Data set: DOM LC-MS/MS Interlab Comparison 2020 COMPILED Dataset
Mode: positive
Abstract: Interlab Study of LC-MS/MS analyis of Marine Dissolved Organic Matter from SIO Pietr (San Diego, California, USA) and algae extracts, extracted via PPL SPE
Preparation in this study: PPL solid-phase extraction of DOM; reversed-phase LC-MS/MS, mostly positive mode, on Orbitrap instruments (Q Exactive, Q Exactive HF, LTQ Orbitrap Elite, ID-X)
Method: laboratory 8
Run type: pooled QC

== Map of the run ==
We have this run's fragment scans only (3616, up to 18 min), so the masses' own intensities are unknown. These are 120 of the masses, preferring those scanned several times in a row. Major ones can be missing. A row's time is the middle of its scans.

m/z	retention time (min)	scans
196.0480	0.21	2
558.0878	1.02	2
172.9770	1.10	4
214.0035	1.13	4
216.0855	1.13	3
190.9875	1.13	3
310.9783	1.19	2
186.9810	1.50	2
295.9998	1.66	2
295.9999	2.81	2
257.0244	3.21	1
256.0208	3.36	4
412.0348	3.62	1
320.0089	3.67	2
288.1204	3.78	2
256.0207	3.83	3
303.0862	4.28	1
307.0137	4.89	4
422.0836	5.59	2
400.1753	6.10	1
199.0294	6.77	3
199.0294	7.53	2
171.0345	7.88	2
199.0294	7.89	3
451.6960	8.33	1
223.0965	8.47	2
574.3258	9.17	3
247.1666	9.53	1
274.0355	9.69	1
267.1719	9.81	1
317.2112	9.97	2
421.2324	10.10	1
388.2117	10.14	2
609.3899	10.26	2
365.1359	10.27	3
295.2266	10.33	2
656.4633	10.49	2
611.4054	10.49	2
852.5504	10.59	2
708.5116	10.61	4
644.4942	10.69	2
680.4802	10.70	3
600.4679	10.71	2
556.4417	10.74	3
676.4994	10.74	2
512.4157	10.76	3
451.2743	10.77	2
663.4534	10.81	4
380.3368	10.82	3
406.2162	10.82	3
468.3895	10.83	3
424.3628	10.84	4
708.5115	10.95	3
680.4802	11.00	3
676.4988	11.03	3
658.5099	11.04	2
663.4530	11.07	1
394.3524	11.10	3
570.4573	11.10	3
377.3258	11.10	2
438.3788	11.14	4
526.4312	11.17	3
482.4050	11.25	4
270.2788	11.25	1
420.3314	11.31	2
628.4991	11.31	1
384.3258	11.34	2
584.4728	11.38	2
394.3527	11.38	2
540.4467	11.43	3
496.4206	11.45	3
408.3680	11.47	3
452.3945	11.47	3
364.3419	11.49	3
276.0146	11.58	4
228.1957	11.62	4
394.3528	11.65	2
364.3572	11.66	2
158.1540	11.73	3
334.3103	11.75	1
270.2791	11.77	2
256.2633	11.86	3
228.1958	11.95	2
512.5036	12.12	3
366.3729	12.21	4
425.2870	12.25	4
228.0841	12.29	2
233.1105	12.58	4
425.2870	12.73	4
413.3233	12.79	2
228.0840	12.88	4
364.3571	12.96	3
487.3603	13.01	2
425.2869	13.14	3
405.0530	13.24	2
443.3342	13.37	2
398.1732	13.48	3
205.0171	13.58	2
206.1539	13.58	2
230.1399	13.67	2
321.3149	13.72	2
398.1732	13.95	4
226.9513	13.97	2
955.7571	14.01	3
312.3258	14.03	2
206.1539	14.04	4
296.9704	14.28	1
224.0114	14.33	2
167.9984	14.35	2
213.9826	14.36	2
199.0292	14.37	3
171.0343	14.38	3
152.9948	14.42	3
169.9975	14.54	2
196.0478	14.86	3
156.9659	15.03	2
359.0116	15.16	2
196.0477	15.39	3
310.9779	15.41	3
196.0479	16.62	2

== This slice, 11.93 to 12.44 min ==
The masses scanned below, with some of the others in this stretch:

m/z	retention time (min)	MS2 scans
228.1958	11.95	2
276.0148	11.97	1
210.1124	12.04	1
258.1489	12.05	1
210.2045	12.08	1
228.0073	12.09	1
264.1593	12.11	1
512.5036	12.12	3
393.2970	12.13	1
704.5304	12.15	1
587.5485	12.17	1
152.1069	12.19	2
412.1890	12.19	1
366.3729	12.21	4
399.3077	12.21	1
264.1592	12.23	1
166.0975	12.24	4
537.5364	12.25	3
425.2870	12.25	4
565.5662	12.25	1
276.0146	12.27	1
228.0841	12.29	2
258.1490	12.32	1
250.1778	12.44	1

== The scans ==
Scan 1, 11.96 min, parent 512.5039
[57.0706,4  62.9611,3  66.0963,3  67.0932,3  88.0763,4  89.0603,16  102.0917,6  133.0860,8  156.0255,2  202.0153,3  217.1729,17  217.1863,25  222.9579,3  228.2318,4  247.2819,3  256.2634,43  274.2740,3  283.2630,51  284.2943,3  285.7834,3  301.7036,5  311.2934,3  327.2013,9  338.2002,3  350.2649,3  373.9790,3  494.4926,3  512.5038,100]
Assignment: The ion is C32H66NO3+. May be an in-source fragment. (p = 0.95).
Peak formulas, by exact mass:
  m/z 512.5038 precursor
  m/z 283.2630 C18H35O2+
  m/z 274.2740 C16H36NO2+
  m/z 256.2634 C16H34NO+
  m/z 228.2318 C14H30NO+
  m/z 102.0917 C5H12NO+
  m/z 88.0763 C4H10NO+
  m/z 57.0706 C4H9+

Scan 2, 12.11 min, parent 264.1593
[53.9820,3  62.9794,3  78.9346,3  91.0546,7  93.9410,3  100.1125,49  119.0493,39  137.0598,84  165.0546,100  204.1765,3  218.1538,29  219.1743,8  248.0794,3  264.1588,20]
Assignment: Ion C15H22NO3+, likely [M+H]+ of C15H21NO3; structure open. (p = 0.99). Likely class: Carboxylic acids and derivatives.
Peak formulas, by exact mass:
  m/z 264.1588 precursor
  m/z 218.1538 C14H20NO+ (CH2O2 lost)
  m/z 165.0546 C9H9O3+ (C6H13N lost)
  m/z 137.0598 C8H9O2+
  m/z 119.0493 C8H7O+
  m/z 100.1125 C6H14N+
  m/z 91.0546 C7H7+
Ranked candidates for C15H21NO3 [M+H]+:
  2-(cyclohexylamino)-2-(4-hydroxyphenyl)propanoic acid, CC(NC1CCCCC1)(C(=O)O)c1ccc(O)cc1 0.21
  something else 0.79

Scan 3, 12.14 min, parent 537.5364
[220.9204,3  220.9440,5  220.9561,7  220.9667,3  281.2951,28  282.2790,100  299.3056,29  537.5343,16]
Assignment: [M+H]+ of C34H68N2O2; probably N-[2-(hexadecanoylamino)ethyl]hexadecanamide, CCCCCCCCCCCCCCCC(=O)NCCNC(=O)CCCCCCCCCCCCCCC or a near isomer. (p = 0.72). Likely class: Fatty Acyls.
Peak formulas, by exact mass:
  m/z 537.5343 precursor
  m/z 299.3056 C18H39N2O+
  m/z 282.2790 C18H36NO+
  m/z 281.2951 C18H37N2+

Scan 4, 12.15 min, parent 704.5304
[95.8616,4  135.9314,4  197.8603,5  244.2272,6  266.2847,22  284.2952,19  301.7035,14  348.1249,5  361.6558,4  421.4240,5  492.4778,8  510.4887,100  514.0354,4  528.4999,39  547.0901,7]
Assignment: [M+H]+ of C38H73NO10; a weak lead is Alpha-Galactouronosylceramide II, CCCCCCCCCCCCCCCC(O)C(COC1OC(C(=O)O)C(O)C(O)C1O)NC(=O)C(O)CCCCCCCCCCCC or something close to it. (p = 0.52). Likely class: Sphingolipids.
Peak formulas, by exact mass:
  m/z 528.4999 C32H66NO4+
  m/z 510.4887 C32H64NO3+
  m/z 492.4778 C32H62NO2+
  m/z 284.2952 C18H38NO+
  m/z 266.2847 C18H36N+
  m/z 244.2272 C14H30NO2+
Ranked candidates for C38H73NO10 [M+H]+:
  Alpha-Galactouronosylceramide II, CCCCCCCCCCCCCCCC(O)C(COC1OC(C(=O)O)C(O)C(O)C1O)NC(=O)C(O)CCCCCCCCCCCC 0.40
  something else 0.60

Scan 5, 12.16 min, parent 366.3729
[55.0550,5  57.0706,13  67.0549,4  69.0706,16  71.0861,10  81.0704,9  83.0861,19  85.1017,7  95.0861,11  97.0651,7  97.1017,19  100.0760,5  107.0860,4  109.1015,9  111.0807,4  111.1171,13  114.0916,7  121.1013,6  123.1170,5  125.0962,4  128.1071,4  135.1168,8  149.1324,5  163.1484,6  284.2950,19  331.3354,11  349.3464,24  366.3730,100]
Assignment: Tentatively the lipid FA 24:1 amide (C24H47NO, [M+H]+). (p = 0.55).
Peak formulas, by exact mass:
  m/z 366.3730 precursor
  m/z 349.3464 C24H45O+ (NH3 lost)
  m/z 284.2950 C18H38NO+ (C6H10 lost)
  m/z 163.1484 C12H19+
  m/z 149.1324 C11H17+
  m/z 135.1168 C10H15+
  m/z 128.1071 C7H14NO+
  m/z 125.0962 C8H13O+
  m/z 123.1170 C9H15+
  m/z 121.1013 C9H13+
  m/z 114.0916 C6H12NO+
  m/z 111.1171 C8H15+
  m/z 111.0807 C7H11O+
  m/z 109.1015 C8H13+
  m/z 107.0860 C8H11+
  m/z 100.0760 C5H10NO+
  m/z 97.1017 C7H13+
  m/z 97.0651 C6H9O+
  m/z 95.0861 C7H11+
  m/z 85.1017 C6H13+
  m/z 83.0861 C6H11+
  m/z 81.0704 C6H9+
  m/z 71.0861 C5H11+
  m/z 69.0706 C5H9+
  m/z 67.0549 C5H7+
  m/z 57.0706 C4H9+
  m/z 55.0550 C4H7+

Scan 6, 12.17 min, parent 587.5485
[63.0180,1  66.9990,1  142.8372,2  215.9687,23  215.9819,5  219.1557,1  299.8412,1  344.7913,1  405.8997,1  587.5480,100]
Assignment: The ion is C36H72N2NaO2+. Another ion of the same compound would help confirm this.

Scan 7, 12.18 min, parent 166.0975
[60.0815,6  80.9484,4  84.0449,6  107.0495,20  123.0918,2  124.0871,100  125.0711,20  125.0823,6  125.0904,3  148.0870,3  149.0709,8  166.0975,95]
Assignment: Ion C8H12N3O+, likely [M+H]+ of C8H11N3O; structure open. (p = 0.86).
Peak formulas, by exact mass:
  m/z 166.0975 precursor
  m/z 149.0709 C8H9N2O+ (NH3 lost)
  m/z 125.0711 C6H9N2O+ (C2H3N lost)
  m/z 124.0871 C6H10N3+ (C2H2O lost)
  m/z 107.0495 C7H7O+ (CH5N3 lost)
  m/z 84.0449 C4H6NO+ (C4H6N2 lost)
Ranked candidates for C8H11N3O [M+H]+:
  N-(2,5-dimethylpyrimidin-4-yl)acetamide, CC(=O)Nc1nc(C)ncc1C (in silico) 0.09
  CC(=O)Nc1cnc(C)nc1C (in silico) 0.04
  CC(=O)Nc1nc(C)cnc1C (in silico) 0.04
  something else 0.83

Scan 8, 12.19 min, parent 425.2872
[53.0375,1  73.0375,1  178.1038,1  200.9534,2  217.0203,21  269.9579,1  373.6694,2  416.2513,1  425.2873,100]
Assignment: Best ion formula, uncertain: C22H42NaO6+. A better scan would help confirm this.

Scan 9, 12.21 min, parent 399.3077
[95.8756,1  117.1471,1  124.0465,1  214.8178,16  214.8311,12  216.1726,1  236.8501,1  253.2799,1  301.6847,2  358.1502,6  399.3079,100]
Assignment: The ion is C21H44NaO5+. Another ion of the same compound would help confirm this.

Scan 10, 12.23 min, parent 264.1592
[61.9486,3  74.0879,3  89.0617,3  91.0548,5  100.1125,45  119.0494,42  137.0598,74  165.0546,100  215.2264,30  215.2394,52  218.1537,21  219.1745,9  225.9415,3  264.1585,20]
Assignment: Ion C15H22NO3+, likely [M+H]+ of C15H21NO3; structure open. (p = 0.96). Likely class: Carboxylic acids and derivatives.
Peak formulas, by exact mass:
  m/z 264.1585 precursor
  m/z 218.1537 C14H20NO+ (CH2O2 lost)
  m/z 165.0546 C9H9O3+ (C6H13N lost)
  m/z 137.0598 C8H9O2+
  m/z 119.0494 C8H7O+
  m/z 100.1125 C6H14N+
  m/z 91.0548 C7H7+
Ranked candidates for C15H21NO3 [M+H]+:
  2-(cyclohexylamino)-2-(4-hydroxyphenyl)propanoic acid, CC(NC1CCCCC1)(C(=O)O)c1ccc(O)cc1 0.21
  something else 0.79

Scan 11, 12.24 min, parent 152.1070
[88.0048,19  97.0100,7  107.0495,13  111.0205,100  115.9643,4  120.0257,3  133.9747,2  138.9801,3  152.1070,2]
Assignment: Best ion formula, uncertain: C9H14NO+. Some main peaks are unassigned, so the spectrum may be mixed.

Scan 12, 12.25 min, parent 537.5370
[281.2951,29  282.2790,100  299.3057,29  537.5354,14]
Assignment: [M+H]+ of C34H68N2O2; probably N-[2-(hexadecanoylamino)ethyl]hexadecanamide, CCCCCCCCCCCCCCCC(=O)NCCNC(=O)CCCCCCCCCCCCCCC or a near isomer. (p = 0.73). Likely class: Fatty Acyls.
Peak formulas, by exact mass:
  m/z 537.5354 precursor
  m/z 299.3057 C18H39N2O+
  m/z 282.2790 C18H36NO+
  m/z 281.2951 C18H37N2+

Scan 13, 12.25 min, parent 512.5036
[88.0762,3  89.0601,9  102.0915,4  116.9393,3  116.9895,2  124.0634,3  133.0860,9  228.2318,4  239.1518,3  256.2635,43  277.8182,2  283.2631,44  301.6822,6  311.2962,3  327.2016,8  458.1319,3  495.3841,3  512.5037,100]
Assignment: The ion is C32H66NO3+. (p = 0.99).
Peak formulas, by exact mass:
  m/z 512.5037 precursor
  m/z 311.2962 C20H39O2+
  m/z 283.2631 C18H35O2+
  m/z 256.2635 C16H34NO+
  m/z 102.0915 C5H12NO+
  m/z 88.0762 C4H10NO+

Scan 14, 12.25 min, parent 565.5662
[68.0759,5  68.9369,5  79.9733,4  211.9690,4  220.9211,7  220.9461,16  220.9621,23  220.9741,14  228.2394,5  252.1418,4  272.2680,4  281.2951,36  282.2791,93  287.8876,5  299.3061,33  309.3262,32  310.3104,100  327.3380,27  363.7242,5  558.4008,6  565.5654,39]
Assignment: [M+H]+ of C36H72N2O2; probably N-[2-(hexadecanoylamino)ethyl]octadecanamide, CCCCCCCCCCCCCCCCCC(=O)NCCNC(=O)CCCCCCCCCCCCCCC or a near isomer. (p = 0.71).
Peak formulas, by exact mass:
  m/z 565.5654 precursor
  m/z 327.3380 C20H43N2O+
  m/z 310.3104 C20H40NO+
  m/z 299.3061 C18H39N2O+
  m/z 282.2791 C18H36NO+
  m/z 281.2951 C18H37N2+

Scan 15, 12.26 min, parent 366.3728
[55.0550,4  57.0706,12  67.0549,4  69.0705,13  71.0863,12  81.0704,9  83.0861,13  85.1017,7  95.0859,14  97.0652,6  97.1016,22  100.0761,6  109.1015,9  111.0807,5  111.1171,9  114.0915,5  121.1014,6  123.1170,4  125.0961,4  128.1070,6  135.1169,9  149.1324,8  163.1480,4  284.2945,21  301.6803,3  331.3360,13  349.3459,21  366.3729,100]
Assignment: Tentatively the lipid FA 24:1 amide (C24H47NO, [M+H]+). (p = 0.55).
Peak formulas, by exact mass:
  m/z 366.3729 precursor
  m/z 331.3360 C24H43+ (H2O + NH3 lost)
  m/z 284.2945 C18H38NO+ (C6H10 lost)
  m/z 163.1480 C12H19+
  m/z 149.1324 C11H17+
  m/z 135.1169 C10H15+
  m/z 128.1070 C7H14NO+
  m/z 125.0961 C8H13O+
  m/z 123.1170 C9H15+
  m/z 121.1014 C9H13+
  m/z 114.0915 C6H12NO+
  m/z 111.1171 C8H15+
  m/z 111.0807 C7H11O+
  m/z 109.1015 C8H13+
  m/z 100.0761 C5H10NO+
  m/z 97.1016 C7H13+
  m/z 97.0652 C6H9O+
  m/z 95.0859 C7H11+
  m/z 85.1017 C6H13+
  m/z 83.0861 C6H11+
  m/z 81.0704 C6H9+
  m/z 71.0863 C5H11+
  m/z 69.0705 C5H9+
  m/z 67.0549 C5H7+
  m/z 57.0706 C4H9+
  m/z 55.0550 C4H7+

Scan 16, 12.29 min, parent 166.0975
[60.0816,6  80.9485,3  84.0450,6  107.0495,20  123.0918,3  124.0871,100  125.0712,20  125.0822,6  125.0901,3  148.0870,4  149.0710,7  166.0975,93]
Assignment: Ion C8H12N3O+, likely [M+H]+ of C8H11N3O; structure open. (p = 0.86).
Peak formulas, by exact mass:
  m/z 166.0975 precursor
  m/z 149.0710 C8H9N2O+ (NH3 lost)
  m/z 125.0712 C6H9N2O+ (C2H3N lost)
  m/z 124.0871 C6H10N3+ (C2H2O lost)
  m/z 107.0495 C7H7O+ (CH5N3 lost)
  m/z 84.0450 C4H6NO+ (C4H6N2 lost)
Ranked candidates for C8H11N3O [M+H]+:
  N-(2,5-dimethylpyrimidin-4-yl)acetamide, CC(=O)Nc1nc(C)ncc1C (in silico) 0.09
  CC(=O)Nc1cnc(C)nc1C (in silico) 0.04
  CC(=O)Nc1nc(C)cnc1C (in silico) 0.04
  something else 0.83

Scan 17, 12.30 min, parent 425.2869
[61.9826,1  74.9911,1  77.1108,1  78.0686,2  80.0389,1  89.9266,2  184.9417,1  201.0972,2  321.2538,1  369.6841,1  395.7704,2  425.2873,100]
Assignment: Best ion formula, uncertain: C22H42NaO6+. A better scan would help confirm this.

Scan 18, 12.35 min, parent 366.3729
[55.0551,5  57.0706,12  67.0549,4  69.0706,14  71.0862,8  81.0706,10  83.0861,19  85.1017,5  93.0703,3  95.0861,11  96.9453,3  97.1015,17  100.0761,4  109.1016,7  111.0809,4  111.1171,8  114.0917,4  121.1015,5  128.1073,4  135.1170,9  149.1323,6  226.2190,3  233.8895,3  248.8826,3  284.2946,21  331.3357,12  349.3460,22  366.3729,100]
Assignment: The ion is C24H48NO+. (p = 1.00). Likely class: Fatty Acyls.
Peak formulas, by exact mass:
  m/z 366.3729 precursor
  m/z 284.2946 C18H38NO+ (C6H10 lost)
  m/z 149.1323 C11H17+
  m/z 135.1170 C10H15+
  m/z 128.1073 C7H14NO+
  m/z 121.1015 C9H13+
  m/z 114.0917 C6H12NO+
  m/z 111.1171 C8H15+
  m/z 111.0809 C7H11O+
  m/z 109.1016 C8H13+
  m/z 100.0761 C5H10NO+
  m/z 97.1015 C7H13+
  m/z 95.0861 C7H11+
  m/z 93.0703 C7H9+
  m/z 85.1017 C6H13+
  m/z 83.0861 C6H11+
  m/z 81.0706 C6H9+
  m/z 71.0862 C5H11+
  m/z 69.0706 C5H9+
  m/z 67.0549 C5H7+
  m/z 57.0706 C4H9+
  m/z 55.0551 C4H7+

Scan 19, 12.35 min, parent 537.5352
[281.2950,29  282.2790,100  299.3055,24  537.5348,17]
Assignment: [M+H]+ of C34H68N2O2; probably N-[2-(hexadecanoylamino)ethyl]hexadecanamide, CCCCCCCCCCCCCCCC(=O)NCCNC(=O)CCCCCCCCCCCCCCC or a near isomer. (p = 0.73). Likely class: Fatty Acyls.
Peak formulas, by exact mass:
  m/z 537.5348 precursor
  m/z 299.3055 C18H39N2O+
  m/z 282.2790 C18H36NO+
  m/z 281.2950 C18H37N2+

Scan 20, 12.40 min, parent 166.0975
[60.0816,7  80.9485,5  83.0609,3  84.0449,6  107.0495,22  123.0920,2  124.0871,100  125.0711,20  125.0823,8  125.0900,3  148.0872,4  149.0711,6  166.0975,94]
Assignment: Ion C8H12N3O+, likely [M+H]+ of C8H11N3O; structure open. (p = 0.87).
Peak formulas, by exact mass:
  m/z 166.0975 precursor
  m/z 149.0711 C8H9N2O+ (NH3 lost)
  m/z 125.0711 C6H9N2O+ (C2H3N lost)
  m/z 124.0871 C6H10N3+ (C2H2O lost)
  m/z 107.0495 C7H7O+ (CH5N3 lost)
  m/z 84.0449 C4H6NO+ (C4H6N2 lost)
Ranked candidates for C8H11N3O [M+H]+:
  N-(2,5-dimethylpyrimidin-4-yl)acetamide, CC(=O)Nc1nc(C)ncc1C (in silico) 0.09
  CC(=O)Nc1cnc(C)nc1C (in silico) 0.04
  CC(=O)Nc1nc(C)cnc1C (in silico) 0.04
  something else 0.83

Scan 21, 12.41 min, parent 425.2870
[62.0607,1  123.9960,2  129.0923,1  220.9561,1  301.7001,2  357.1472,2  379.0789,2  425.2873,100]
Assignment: Best ion formula, uncertain: C22H42NaO6+. A better scan would help confirm this.

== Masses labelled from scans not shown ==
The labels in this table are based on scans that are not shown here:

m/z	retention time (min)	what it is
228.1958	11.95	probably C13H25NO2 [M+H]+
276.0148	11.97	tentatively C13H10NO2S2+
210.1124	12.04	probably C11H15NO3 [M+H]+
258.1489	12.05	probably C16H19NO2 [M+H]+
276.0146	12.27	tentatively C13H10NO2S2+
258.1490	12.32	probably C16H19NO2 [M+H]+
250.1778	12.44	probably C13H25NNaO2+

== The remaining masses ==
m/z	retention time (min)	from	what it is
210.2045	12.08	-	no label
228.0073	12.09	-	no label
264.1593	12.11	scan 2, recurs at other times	probably C15H21NO3 [M+H]+ (perhaps background, or a peak's tail)
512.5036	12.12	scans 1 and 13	C32H66NO3+
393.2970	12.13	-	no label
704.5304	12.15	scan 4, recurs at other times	tentatively Alpha-Galactouronosylceramide II or an isomer, C38H73NO10 [M+H]+ (perhaps background, or a peak's tail)
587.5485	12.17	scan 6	probably C36H72N2NaO2+
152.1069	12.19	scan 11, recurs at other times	tentatively C9H14NO+ (the spectrum may be mixed) (perhaps background, or a peak's tail)
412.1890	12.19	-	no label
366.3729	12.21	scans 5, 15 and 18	tentatively FA 24:1 amide, C24H47NO [M+H]+, usually a lab contaminant
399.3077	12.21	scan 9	probably C21H44NaO5+
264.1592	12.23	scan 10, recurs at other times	probably C15H21NO3 [M+H]+ (perhaps background, or a peak's tail)
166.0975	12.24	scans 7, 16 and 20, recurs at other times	probably C8H11N3O [M+H]+ (perhaps background, or a peak's tail)
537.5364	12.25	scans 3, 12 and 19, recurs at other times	likely N-[2-(hexadecanoylamino)ethyl]hexadecanamide or an isomer, C34H68N2O2 [M+H]+, usually a lab contaminant (perhaps background, or a peak's tail)
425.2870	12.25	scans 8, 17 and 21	tentatively C22H42NaO6+
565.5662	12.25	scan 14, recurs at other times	likely N-[2-(hexadecanoylamino)ethyl]octadecanamide or an isomer, C36H72N2O2 [M+H]+, usually a lab contaminant (perhaps background, or a peak's tail)
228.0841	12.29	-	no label